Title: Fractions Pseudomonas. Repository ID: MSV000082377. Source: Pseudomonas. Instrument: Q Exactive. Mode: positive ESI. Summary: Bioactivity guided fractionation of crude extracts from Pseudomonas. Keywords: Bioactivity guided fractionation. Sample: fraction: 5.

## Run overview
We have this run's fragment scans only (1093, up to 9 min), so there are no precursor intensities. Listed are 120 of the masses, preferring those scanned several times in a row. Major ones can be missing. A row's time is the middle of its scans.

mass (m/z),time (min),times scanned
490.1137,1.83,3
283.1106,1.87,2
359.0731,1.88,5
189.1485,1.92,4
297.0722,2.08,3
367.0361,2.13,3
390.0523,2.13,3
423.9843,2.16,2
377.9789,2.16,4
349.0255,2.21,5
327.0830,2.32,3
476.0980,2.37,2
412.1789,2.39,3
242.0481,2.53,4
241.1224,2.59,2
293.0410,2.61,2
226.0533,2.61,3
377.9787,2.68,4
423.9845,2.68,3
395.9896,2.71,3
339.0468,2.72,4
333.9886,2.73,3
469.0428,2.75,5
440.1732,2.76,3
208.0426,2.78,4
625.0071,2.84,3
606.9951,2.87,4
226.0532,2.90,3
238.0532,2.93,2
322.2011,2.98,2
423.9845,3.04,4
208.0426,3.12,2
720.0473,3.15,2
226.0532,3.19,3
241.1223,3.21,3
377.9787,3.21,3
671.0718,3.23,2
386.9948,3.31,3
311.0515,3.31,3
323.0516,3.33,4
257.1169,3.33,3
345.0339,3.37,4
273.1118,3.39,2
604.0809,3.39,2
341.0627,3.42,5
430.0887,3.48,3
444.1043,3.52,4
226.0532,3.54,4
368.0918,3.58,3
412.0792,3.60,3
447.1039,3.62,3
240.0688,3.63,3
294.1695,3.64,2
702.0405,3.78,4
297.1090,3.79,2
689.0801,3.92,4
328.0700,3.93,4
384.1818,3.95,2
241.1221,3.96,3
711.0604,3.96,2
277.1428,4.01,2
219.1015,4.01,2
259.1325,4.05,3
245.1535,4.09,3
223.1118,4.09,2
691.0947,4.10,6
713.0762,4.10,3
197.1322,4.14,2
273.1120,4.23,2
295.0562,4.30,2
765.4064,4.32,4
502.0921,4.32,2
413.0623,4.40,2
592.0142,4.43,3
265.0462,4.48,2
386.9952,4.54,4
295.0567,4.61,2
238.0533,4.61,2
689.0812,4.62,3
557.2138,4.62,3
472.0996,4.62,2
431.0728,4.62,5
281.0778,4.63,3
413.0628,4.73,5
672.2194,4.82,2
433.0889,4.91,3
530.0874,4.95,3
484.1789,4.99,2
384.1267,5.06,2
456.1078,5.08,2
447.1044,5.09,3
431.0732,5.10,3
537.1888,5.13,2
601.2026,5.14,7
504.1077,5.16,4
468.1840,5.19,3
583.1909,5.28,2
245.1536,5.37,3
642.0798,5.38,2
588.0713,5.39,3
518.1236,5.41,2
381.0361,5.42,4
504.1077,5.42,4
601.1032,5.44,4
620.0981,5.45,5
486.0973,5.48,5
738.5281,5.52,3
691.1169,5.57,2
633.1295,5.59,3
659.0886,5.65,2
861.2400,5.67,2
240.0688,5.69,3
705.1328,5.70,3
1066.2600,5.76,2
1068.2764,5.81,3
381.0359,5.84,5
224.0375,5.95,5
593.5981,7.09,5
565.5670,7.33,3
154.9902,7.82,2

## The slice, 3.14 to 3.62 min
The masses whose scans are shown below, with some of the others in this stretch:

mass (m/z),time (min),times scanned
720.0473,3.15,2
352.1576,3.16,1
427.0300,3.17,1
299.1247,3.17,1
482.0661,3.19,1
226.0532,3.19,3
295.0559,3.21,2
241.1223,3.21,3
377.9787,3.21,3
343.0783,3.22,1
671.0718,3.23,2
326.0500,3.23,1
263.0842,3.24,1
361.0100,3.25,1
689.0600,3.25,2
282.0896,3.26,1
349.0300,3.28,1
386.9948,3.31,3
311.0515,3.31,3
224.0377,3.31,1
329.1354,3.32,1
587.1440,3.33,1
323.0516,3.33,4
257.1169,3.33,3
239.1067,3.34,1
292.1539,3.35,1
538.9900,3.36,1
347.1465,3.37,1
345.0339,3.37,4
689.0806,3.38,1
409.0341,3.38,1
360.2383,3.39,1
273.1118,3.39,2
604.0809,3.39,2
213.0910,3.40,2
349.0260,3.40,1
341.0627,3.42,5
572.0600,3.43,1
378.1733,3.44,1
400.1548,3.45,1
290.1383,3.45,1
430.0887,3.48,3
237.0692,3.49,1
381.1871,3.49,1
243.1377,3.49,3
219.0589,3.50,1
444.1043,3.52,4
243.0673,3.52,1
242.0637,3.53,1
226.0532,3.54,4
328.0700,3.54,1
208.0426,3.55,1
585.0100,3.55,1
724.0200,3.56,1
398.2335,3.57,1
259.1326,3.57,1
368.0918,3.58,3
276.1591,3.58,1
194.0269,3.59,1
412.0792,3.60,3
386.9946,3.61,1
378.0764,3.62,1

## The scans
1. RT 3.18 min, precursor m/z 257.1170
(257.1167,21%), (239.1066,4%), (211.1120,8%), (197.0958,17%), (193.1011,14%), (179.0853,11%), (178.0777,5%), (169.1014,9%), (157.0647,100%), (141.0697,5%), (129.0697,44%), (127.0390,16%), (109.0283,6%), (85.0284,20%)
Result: Ion formula C16H17O3+; adduct and structure open. Estimated probability 1.00.
Assigned peaks:
m/z 257.1167 precursor
m/z 239.1066 C16H15O2+
m/z 211.1120 C15H15O+
m/z 197.0958 C14H13O+
m/z 193.1011 C15H13+
m/z 179.0853 C14H11+
m/z 169.1014 C13H13+
m/z 157.0647 C11H9O+
m/z 141.0697 C11H9+
m/z 129.0697 C10H9+
m/z 127.0390 C6H7O3+
m/z 109.0283 C6H5O2+
m/z 85.0284 C4H5O2+

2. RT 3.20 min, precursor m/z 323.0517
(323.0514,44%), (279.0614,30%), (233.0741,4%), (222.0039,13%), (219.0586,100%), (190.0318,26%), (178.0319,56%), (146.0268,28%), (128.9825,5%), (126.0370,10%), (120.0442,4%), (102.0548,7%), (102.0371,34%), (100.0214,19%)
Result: [M+H]+ of C14H14N2O3S2, probably CN1C(C(=O)O)CSC1c1csc(-c2ccccc2O)n1. Estimated probability 0.72. Class: Carboxylic acids and derivatives.
Assigned peaks:
m/z 323.0514 precursor
m/z 279.0614 C13H15N2OS2+
m/z 222.0039 C10H8NOS2+
m/z 219.0586 C11H11N2OS+
m/z 190.0318 C10H8NOS+
m/z 178.0319 C9H8NOS+ (piece *c1csc(-c2ccccc2O)n1)
m/z 146.0268 C5H8NO2S+ (piece *C1SCC(C(=O)O)N1C)
m/z 128.9825 C5H5S2+
m/z 126.0370 C6H8NS+
m/z 120.0442 C7H6NO+
m/z 102.0548 C4H8NO2+
m/z 102.0371 C4H8NS+
m/z 100.0214 C4H6NS+
Candidates for C14H14N2O3S2 [M+H]+, with the chance of each:
CN1C(C(=O)O)CSC1c1csc(-c2ccccc2O)n1: 0.72
none of these: 0.28

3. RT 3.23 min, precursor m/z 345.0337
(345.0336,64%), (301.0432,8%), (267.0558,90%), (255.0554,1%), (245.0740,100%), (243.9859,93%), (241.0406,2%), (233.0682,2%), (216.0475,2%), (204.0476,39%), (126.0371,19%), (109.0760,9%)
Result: Elutes with scan 2, and the two masses fit one molecule, C14H14N2O3S2, as [M+H]+ there and [M+Na]+ here. That would make the ion C14H14N2NaO3S2+.
Assigned peaks:
m/z 345.0336 precursor
m/z 301.0432 C13H14N2NaOS2+
m/z 267.0558 C13H12N2NaOS+
m/z 245.0740 C13H13N2OS+
m/z 243.9859 C10H7NNaOS2+
m/z 204.0476 C11H10NOS+
m/z 126.0371 C6H8NS+
m/z 109.0760 C6H9N2+
Candidates for C14H14N2O3S2 [M+Na]+, with the chance of each:
CN1C(C(=O)O)CSC1c1csc(-c2ccccc2O)n1: 0.42
none of these: 0.58

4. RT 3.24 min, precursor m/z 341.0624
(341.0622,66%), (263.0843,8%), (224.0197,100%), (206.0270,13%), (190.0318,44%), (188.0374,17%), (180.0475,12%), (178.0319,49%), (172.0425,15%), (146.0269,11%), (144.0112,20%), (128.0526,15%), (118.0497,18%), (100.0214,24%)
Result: Likely formula C14H16N2O4S2 ([M+H]+, ion C14H17N2O4S2+). Estimated probability 1.00.
Assigned peaks:
m/z 341.0622 precursor
m/z 263.0843 C13H15N2O2S+
m/z 224.0197 C10H10NOS2+
m/z 206.0270 C10H8NO2S+
m/z 190.0318 C10H8NOS+
m/z 188.0374 C7H10NO3S+
m/z 180.0475 C9H10NOS+
m/z 178.0319 C9H8NOS+
m/z 172.0425 C7H10NO2S+
m/z 146.0269 C5H8NO2S+
m/z 144.0112 C5H6NO2S+
m/z 128.0526 C6H10NS+
m/z 118.0497 C4H8NO3+
m/z 100.0214 C4H6NS+

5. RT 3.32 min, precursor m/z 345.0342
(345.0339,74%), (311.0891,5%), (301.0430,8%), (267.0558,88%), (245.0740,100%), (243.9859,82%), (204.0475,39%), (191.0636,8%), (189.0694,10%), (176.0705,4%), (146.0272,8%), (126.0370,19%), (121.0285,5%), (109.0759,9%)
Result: Comes out with scan 2, and the two masses fit one molecule, C14H14N2O3S2, as [M+H]+ there and [M+Na]+ here. The ion is then C14H14N2NaO3S2+.
Assigned peaks:
m/z 345.0339 precursor
m/z 301.0430 C13H14N2NaOS2+
m/z 267.0558 C13H12N2NaOS+
m/z 245.0740 C13H13N2OS+
m/z 243.9859 C10H7NNaOS2+
m/z 204.0475 C11H10NOS+
m/z 191.0636 C10H11N2S+
m/z 176.0705 C10H10NO2+
m/z 146.0272 C5H8NO2S+
m/z 126.0370 C6H8NS+
m/z 121.0285 C7H5O2+
m/z 109.0759 C6H9N2+
Candidates for C14H14N2O3S2 [M+Na]+, with the chance of each:
CN1C(C(=O)O)CSC1c1csc(-c2ccccc2O)n1: 0.42
none of these: 0.58

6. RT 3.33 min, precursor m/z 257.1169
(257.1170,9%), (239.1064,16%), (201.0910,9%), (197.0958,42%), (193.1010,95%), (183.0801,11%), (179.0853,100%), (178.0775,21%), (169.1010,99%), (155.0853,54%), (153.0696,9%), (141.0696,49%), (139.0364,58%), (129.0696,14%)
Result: Ion formula C16H17O3+; adduct and structure open. Estimated probability 1.00.
Assigned peaks:
m/z 257.1170 precursor
m/z 239.1064 C16H15O2+
m/z 201.0910 C13H13O2+
m/z 197.0958 C14H13O+
m/z 193.1010 C15H13+
m/z 183.0801 C13H11O+
m/z 179.0853 C14H11+
m/z 178.0775 C14H10+•
m/z 169.1010 C13H13+
m/z 155.0853 C12H11+
m/z 153.0696 C12H9+
m/z 141.0696 C11H9+
m/z 129.0696 C10H9+

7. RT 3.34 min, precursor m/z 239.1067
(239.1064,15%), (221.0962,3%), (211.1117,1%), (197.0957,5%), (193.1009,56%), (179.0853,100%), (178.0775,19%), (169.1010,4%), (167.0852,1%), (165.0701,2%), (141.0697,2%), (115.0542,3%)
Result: Ion formula C16H15O2+; adduct and structure open. Estimated probability 0.99.
Assigned peaks:
m/z 239.1064 precursor
m/z 197.0957 C14H13O+
m/z 193.1009 C15H13+
m/z 179.0853 C14H11+
m/z 178.0775 C14H10+•

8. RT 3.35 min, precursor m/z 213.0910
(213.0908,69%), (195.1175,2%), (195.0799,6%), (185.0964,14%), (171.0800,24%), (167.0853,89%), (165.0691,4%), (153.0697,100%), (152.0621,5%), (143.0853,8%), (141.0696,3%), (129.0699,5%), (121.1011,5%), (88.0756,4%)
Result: Ion formula C14H13O2+; adduct and structure open. Estimated probability 1.00.
Assigned peaks:
m/z 213.0908 precursor
m/z 195.0799 C14H11O+
m/z 185.0964 C13H13O+
m/z 171.0800 C12H11O+
m/z 167.0853 C13H11+
m/z 165.0691 C13H9+
m/z 153.0697 C12H9+
m/z 143.0853 C11H11+
m/z 129.0699 C10H9+

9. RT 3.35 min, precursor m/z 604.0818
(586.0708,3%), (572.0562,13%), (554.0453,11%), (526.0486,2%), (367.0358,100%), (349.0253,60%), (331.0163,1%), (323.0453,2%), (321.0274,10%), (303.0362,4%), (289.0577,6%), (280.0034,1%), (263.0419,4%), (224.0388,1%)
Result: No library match. Ranked ion formulas (unconfirmed): C19H26NO19S+ 0.10. Mass differences fit CH4O to 572.0562.

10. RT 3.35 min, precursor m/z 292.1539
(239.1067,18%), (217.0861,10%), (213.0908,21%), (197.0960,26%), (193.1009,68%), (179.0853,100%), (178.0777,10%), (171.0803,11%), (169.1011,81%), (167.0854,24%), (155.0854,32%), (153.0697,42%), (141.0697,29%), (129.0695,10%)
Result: Likely formula C16H18O4 ([M+NH4]+, ion C16H22NO4+). Estimated probability 0.99.
Assigned peaks:
m/z 239.1067 C16H15O2+
m/z 217.0861 C13H13O3+
m/z 213.0908 C14H13O2+
m/z 197.0960 C14H13O+
m/z 193.1009 C15H13+
m/z 179.0853 C14H11+
m/z 178.0777 C14H10+•
m/z 171.0803 C12H11O+
m/z 169.1011 C13H13+
m/z 167.0854 C13H11+
m/z 155.0854 C12H11+
m/z 153.0697 C12H9+
m/z 141.0697 C11H9+
m/z 129.0695 C10H9+

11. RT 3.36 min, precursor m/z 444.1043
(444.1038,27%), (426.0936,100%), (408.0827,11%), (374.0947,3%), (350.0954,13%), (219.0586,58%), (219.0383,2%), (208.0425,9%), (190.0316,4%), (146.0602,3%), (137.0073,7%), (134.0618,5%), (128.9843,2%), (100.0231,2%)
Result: Likely formula C21H21N3O4S2 ([M+H]+, ion C21H22N3O4S2+). This scan alone may not settle the call. Estimated probability 0.89.
Assigned peaks:
m/z 444.1038 precursor
m/z 426.0936 C21H20N3O3S2+
m/z 408.0827 C21H18N3O2S2+
m/z 350.0954 C19H16N3O2S+
m/z 219.0586 C11H11N2OS+
m/z 208.0425 C10H10NO2S+

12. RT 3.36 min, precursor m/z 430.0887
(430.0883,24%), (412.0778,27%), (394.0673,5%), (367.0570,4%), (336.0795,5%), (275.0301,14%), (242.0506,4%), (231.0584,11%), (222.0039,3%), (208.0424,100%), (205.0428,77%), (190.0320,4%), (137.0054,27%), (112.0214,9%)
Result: Likely formula C20H19N3O4S2 ([M+H]+, ion C20H20N3O4S2+). Estimated probability 0.90.
Assigned peaks:
m/z 430.0883 precursor
m/z 412.0778 C20H18N3O3S2+
m/z 394.0673 C20H16N3O2S2+
m/z 336.0795 C18H14N3O2S+
m/z 275.0301 C13H11N2OS2+
m/z 231.0584 C12H11N2OS+
m/z 208.0424 C10H10NO2S+
m/z 205.0428 C10H9N2OS+
m/z 137.0054 C7H5OS+
m/z 112.0214 C5H6NS+

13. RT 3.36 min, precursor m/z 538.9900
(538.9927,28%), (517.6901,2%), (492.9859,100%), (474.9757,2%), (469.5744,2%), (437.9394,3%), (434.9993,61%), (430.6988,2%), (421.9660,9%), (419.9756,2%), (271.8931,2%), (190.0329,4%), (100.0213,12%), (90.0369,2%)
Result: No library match. Ranked ion formulas (unconfirmed): C16H15N2O15S2+ 0.09. Mass differences fit CH2O2 to 492.9859.

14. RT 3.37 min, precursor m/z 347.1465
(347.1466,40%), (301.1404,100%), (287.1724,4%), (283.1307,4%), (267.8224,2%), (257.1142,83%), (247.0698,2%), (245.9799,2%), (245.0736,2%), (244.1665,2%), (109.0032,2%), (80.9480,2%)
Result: Best ion formula, uncertain: C17H24NaO6+. Estimated probability 0.59.
Assigned peaks:
m/z 347.1466 precursor
m/z 301.1404 C16H22NaO4+
m/z 283.1307 C16H20NaO3+
m/z 257.1142 C14H18NaO3+

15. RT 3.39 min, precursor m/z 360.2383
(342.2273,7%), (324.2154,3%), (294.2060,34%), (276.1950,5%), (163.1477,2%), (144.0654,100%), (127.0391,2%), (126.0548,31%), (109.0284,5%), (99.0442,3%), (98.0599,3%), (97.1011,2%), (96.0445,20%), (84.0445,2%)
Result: Ion formula C18H34NO6+; adduct and structure open. Estimated probability 1.00.
Assigned peaks:
m/z 342.2273 C18H32NO5+
m/z 294.2060 C17H28NO3+
m/z 276.1950 C17H26NO2+
m/z 144.0654 C6H10NO3+
m/z 126.0548 C6H8NO2+
m/z 109.0284 C6H5O2+
m/z 96.0445 C5H6NO+

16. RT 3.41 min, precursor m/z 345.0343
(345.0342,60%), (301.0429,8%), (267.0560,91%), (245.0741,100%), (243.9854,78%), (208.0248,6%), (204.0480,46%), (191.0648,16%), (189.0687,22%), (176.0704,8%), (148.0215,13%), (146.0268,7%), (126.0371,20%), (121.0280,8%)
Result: This mass peaks at the same time as that of scan 2, and the two masses fit one molecule, C14H14N2O3S2, as [M+H]+ there and [M+Na]+ here. The ion is then C14H14N2NaO3S2+.
Assigned peaks:
m/z 345.0342 precursor
m/z 301.0429 C13H14N2NaOS2+
m/z 267.0560 C13H12N2NaOS+
m/z 245.0741 C13H13N2OS+
m/z 243.9854 C10H7NNaOS2+
m/z 208.0248 C10H10NS2+
m/z 204.0480 C11H10NOS+
m/z 176.0704 C10H10NO2+
m/z 148.0215 C8H6NS+
m/z 146.0268 C5H8NO2S+
m/z 126.0371 C6H8NS+
m/z 121.0280 C7H5O2+
Candidates for C14H14N2O3S2 [M+Na]+, with the chance of each:
CN1C(C(=O)O)CSC1c1csc(-c2ccccc2O)n1: 0.42
none of these: 0.58

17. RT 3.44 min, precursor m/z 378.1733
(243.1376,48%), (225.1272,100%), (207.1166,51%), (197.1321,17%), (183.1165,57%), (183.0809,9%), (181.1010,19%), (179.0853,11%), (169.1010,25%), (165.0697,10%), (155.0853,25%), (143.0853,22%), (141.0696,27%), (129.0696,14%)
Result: Best ion formula, uncertain: C20H28NO4S+. Estimated probability 0.79.
Assigned peaks:
m/z 243.1376 C16H19O2+
m/z 225.1272 C16H17O+
m/z 207.1166 C16H15+
m/z 197.1321 C15H17+
m/z 183.1165 C14H15+
m/z 183.0809 C13H11O+
m/z 181.1010 C14H13+
m/z 179.0853 C14H11+
m/z 169.1010 C13H13+
m/z 165.0697 C13H9+
m/z 155.0853 C12H11+
m/z 143.0853 C11H11+
m/z 141.0696 C11H9+
m/z 129.0696 C10H9+

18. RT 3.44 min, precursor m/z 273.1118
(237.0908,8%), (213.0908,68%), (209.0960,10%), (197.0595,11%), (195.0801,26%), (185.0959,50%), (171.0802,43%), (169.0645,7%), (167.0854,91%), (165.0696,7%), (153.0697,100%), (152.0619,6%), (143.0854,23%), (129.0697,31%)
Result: Ion formula C16H17O4+; adduct and structure open. Estimated probability 1.00.
Assigned peaks:
m/z 237.0908 C16H13O2+
m/z 213.0908 C14H13O2+
m/z 209.0960 C15H13O+
m/z 197.0595 C13H9O2+
m/z 195.0801 C14H11O+
m/z 185.0959 C13H13O+
m/z 171.0802 C12H11O+
m/z 169.0645 C12H9O+
m/z 167.0854 C13H11+
m/z 165.0696 C13H9+
m/z 153.0697 C12H9+
m/z 143.0854 C11H11+
m/z 129.0697 C10H9+

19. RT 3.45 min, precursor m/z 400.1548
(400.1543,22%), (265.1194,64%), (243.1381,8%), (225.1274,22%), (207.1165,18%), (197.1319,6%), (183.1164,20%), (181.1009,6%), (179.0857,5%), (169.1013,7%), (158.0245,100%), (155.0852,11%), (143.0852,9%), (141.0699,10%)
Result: Best ion formula, uncertain: C20H27NNaO4S+. Another ion of the same compound would help confirm this. Estimated probability 0.77.
Assigned peaks:
m/z 400.1543 precursor
m/z 265.1194 C16H18NaO2+
m/z 207.1165 C16H15+
m/z 197.1319 C15H17+
m/z 183.1164 C14H15+
m/z 181.1009 C14H13+
m/z 155.0852 C12H11+
m/z 143.0852 C11H11+

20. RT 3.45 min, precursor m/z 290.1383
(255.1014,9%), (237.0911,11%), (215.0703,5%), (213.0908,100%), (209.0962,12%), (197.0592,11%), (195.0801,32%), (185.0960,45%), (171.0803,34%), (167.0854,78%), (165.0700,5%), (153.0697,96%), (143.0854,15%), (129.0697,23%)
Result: Ion formula C16H20NO4+; adduct and structure open. Estimated probability 0.99.
Assigned peaks:
m/z 255.1014 C16H15O3+
m/z 237.0911 C16H13O2+
m/z 215.0703 C13H11O3+
m/z 213.0908 C14H13O2+
m/z 209.0962 C15H13O+
m/z 197.0592 C13H9O2+
m/z 195.0801 C14H11O+
m/z 185.0960 C13H13O+
m/z 171.0803 C12H11O+
m/z 167.0854 C13H11+
m/z 165.0700 C13H9+
m/z 153.0697 C12H9+
m/z 143.0854 C11H11+
m/z 129.0697 C10H9+

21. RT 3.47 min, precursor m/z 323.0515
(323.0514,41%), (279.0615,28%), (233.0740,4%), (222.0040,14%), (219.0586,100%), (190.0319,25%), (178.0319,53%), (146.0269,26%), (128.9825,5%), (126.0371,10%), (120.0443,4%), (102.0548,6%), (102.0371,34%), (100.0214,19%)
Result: Ion formula C14H15N2O3S2+; adduct and structure open. Estimated probability 1.00.
Assigned peaks:
m/z 323.0514 precursor
m/z 279.0615 C13H15N2OS2+
m/z 222.0040 C10H8NOS2+
m/z 219.0586 C11H11N2OS+
m/z 190.0319 C10H8NOS+
m/z 178.0319 C9H8NOS+
m/z 146.0269 C5H8NO2S+
m/z 128.9825 C5H5S2+
m/z 126.0371 C6H8NS+
m/z 102.0548 C4H8NO2+
m/z 102.0371 C4H8NS+
m/z 100.0214 C4H6NS+

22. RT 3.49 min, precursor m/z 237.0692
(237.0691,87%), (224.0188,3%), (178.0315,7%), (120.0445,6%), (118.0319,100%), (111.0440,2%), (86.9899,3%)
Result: Likely formula C11H12N2O2S ([M+H]+, ion C11H13N2O2S+). Estimated probability 0.98.
Assigned peaks:
m/z 237.0691 precursor
m/z 178.0315 C9H8NOS+
m/z 120.0445 C7H6NO+
m/z 118.0319 C4H8NOS+
Candidates for C11H12N2O2S [M+H]+, with the chance of each:
CNC(=O)C1CSC(c2ccccc2O)=N1 (in silico): 0.19
none of these: 0.81

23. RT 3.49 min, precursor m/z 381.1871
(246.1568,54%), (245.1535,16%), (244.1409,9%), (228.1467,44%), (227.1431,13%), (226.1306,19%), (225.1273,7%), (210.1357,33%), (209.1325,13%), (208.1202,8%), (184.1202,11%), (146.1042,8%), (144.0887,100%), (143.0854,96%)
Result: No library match. No confident formula. Small ions: 143.0854 C11H11+.

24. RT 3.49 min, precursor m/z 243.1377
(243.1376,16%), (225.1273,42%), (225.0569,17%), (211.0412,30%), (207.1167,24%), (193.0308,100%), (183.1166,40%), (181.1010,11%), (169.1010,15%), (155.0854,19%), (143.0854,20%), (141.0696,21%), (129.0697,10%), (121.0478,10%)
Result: Ion formula C16H19O2+; adduct and structure open. Estimated probability 1.00.
Assigned peaks:
m/z 243.1376 precursor
m/z 225.1273 C16H17O+
m/z 207.1167 C16H15+
m/z 183.1166 C14H15+
m/z 181.1010 C14H13+
m/z 169.1010 C13H13+
m/z 155.0854 C12H11+
m/z 143.0854 C11H11+
m/z 141.0696 C11H9+
m/z 129.0697 C10H9+
Candidates, with the chance of each:
6-[2-[(E)-3-hydroxybut-1-enyl]phenyl]hex-5-enoic acid, CC(O)C=Cc1ccccc1C=CCCCC(=O)O as [M+H-H2O]+: 0.38
O=C1CCC2(O1)C1CCC2Cc2ccccc2C1 as [M+H]+: 0.04
O=C(O)CCC1(O)C2CCC1Cc1ccccc1C2 as [M+H-H2O]+: 0.03
none of these: 0.55

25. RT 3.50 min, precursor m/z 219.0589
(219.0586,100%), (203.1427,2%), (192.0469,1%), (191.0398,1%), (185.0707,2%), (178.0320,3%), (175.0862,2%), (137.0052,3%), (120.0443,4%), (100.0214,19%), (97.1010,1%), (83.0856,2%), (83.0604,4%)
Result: Best ion formula, uncertain: C11H11N2OS+. Estimated probability 0.60.
Assigned peaks:
m/z 219.0586 precursor
m/z 192.0469 C10H10NOS+
m/z 185.0707 C11H9N2O+
m/z 178.0320 C9H8NOS+
m/z 175.0862 C10H11N2O+
m/z 137.0052 C7H5OS+
m/z 120.0443 C7H6NO+
m/z 100.0214 C4H6NS+
m/z 83.0604 C4H7N2+

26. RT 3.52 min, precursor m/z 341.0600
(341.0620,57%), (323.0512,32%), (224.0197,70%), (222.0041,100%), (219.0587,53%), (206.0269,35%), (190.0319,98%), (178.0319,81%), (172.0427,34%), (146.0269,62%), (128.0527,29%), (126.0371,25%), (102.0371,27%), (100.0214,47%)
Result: Likely formula C14H16N2O4S2 ([M+H]+, ion C14H17N2O4S2+). Estimated probability 0.99. Class: Carboxylic acids and derivatives.
Assigned peaks:
m/z 341.0620 precursor
m/z 323.0512 C14H15N2O3S2+
m/z 224.0197 C10H10NOS2+
m/z 222.0041 C10H8NOS2+
m/z 219.0587 C11H11N2OS+
m/z 206.0269 C10H8NO2S+
m/z 190.0319 C10H8NOS+
m/z 178.0319 C9H8NOS+
m/z 172.0427 C7H10NO2S+
m/z 146.0269 C5H8NO2S+
m/z 128.0527 C6H10NS+
m/z 126.0371 C6H8NS+
m/z 102.0371 C4H8NS+
m/z 100.0214 C4H6NS+

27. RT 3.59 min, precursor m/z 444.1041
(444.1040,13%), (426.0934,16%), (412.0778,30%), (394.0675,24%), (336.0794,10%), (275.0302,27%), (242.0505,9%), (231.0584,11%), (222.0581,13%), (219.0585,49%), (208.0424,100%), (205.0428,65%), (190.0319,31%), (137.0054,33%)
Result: Likely formula C21H21N3O4S2 ([M+H]+, ion C21H22N3O4S2+). Estimated probability 0.97.
Assigned peaks:
m/z 444.1040 precursor
m/z 426.0934 C21H20N3O3S2+
m/z 412.0778 C20H18N3O3S2+
m/z 394.0675 C20H16N3O2S2+
m/z 336.0794 C18H14N3O2S+
m/z 275.0302 C13H11N2OS2+
m/z 231.0584 C12H11N2OS+
m/z 222.0581 C11H12NO2S+
m/z 219.0585 C11H11N2OS+
m/z 208.0424 C10H10NO2S+
m/z 205.0428 C10H9N2OS+
m/z 190.0319 C10H8NOS+
m/z 137.0054 C7H5OS+

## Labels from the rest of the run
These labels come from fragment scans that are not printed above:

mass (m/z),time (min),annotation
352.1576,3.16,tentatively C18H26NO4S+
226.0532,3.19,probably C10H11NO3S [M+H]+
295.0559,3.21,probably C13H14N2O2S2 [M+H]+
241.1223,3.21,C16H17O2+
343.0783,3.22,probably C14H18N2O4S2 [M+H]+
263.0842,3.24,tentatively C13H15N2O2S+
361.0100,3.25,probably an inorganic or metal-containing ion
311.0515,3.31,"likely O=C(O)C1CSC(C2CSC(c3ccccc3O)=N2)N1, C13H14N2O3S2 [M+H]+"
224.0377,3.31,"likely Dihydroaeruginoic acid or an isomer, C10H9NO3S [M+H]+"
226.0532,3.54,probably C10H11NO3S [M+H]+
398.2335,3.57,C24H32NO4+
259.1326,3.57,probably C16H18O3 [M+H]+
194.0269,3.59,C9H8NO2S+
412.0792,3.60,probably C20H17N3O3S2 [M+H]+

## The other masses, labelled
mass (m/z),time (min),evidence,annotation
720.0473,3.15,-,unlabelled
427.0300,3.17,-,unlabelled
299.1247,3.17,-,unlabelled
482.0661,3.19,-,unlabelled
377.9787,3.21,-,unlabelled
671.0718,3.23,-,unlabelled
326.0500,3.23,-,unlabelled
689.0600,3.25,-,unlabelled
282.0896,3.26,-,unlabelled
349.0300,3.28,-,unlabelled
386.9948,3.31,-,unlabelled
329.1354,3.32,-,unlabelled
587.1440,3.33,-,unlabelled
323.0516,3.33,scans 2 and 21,"likely CN1C(C(=O)O)CSC1c1csc(-c2ccccc2O)n1, C14H14N2O3S2 [M+H]+"
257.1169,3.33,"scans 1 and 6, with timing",probably [M+H-H2O]+ of the molecule that gives 292.1539 (C16H18O4)
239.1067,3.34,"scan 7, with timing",probably [M+H-2H2O]+ of the molecule that gives 292.1539 (C16H18O4)
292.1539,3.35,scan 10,probably C16H18O4 [M+NH4]+
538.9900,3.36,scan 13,unlabelled
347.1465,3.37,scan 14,tentatively C17H24NaO6+
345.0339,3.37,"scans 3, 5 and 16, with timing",probably [M+Na]+ of the molecule that gives 323.0516 (likely CN1C(C(=O)O)CSC1c1csc(-c2ccccc2O)n1)
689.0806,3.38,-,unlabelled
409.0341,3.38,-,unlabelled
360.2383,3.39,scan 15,C18H34NO6+
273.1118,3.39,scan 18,C16H17O4+
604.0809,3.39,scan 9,unlabelled
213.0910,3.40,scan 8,C14H13O2+
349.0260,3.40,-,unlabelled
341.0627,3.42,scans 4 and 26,probably C14H16N2O4S2 [M+H]+
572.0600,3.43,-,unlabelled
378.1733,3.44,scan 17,tentatively C20H28NO4S+
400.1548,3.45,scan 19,tentatively C20H27NNaO4S+
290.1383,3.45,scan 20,C16H20NO4+
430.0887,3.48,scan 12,probably C20H19N3O4S2 [M+H]+
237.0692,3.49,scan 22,probably C11H12N2O2S [M+H]+
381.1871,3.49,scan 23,unlabelled
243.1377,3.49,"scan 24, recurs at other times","C16H19O2+ (perhaps background, or a peak's tail)"
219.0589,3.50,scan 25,tentatively C11H11N2OS+
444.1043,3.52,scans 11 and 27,probably C21H21N3O4S2 [M+H]+
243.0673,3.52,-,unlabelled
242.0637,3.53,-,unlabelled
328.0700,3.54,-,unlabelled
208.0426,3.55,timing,probably [M+H-H2O]+ of the molecule that gives 226.0532 (C10H11NO3S)
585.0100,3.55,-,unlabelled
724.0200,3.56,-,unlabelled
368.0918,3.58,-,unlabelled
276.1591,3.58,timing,probably [M+NH4]+ of the molecule that gives 259.1326 (C16H18O3)
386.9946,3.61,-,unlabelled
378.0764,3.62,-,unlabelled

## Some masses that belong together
- At 3.33 min, 2 masses probably come from one molecule, likely CN1C(C(=O)O)CSC1c1csc(-c2ccccc2O)n1 (C14H14N2O3S2): 323.0516 [M+H]+ and 345.0339 [M+Na]+.
- At 3.35 min, 3 masses probably come from one molecule, C16H18O4: 292.1539 [M+NH4]+, 257.1169 [M+H-H2O]+ and 239.1067 [M+H-2H2O]+.
- At 3.54 min, 2 masses probably come from one molecule, C10H11NO3S: 226.0532 [M+H]+ and 208.0426 [M+H-H2O]+.
- At 3.57 min, 2 masses probably come from one molecule, C16H18O3: 259.1326 [M+H]+ and 276.1591 [M+NH4]+.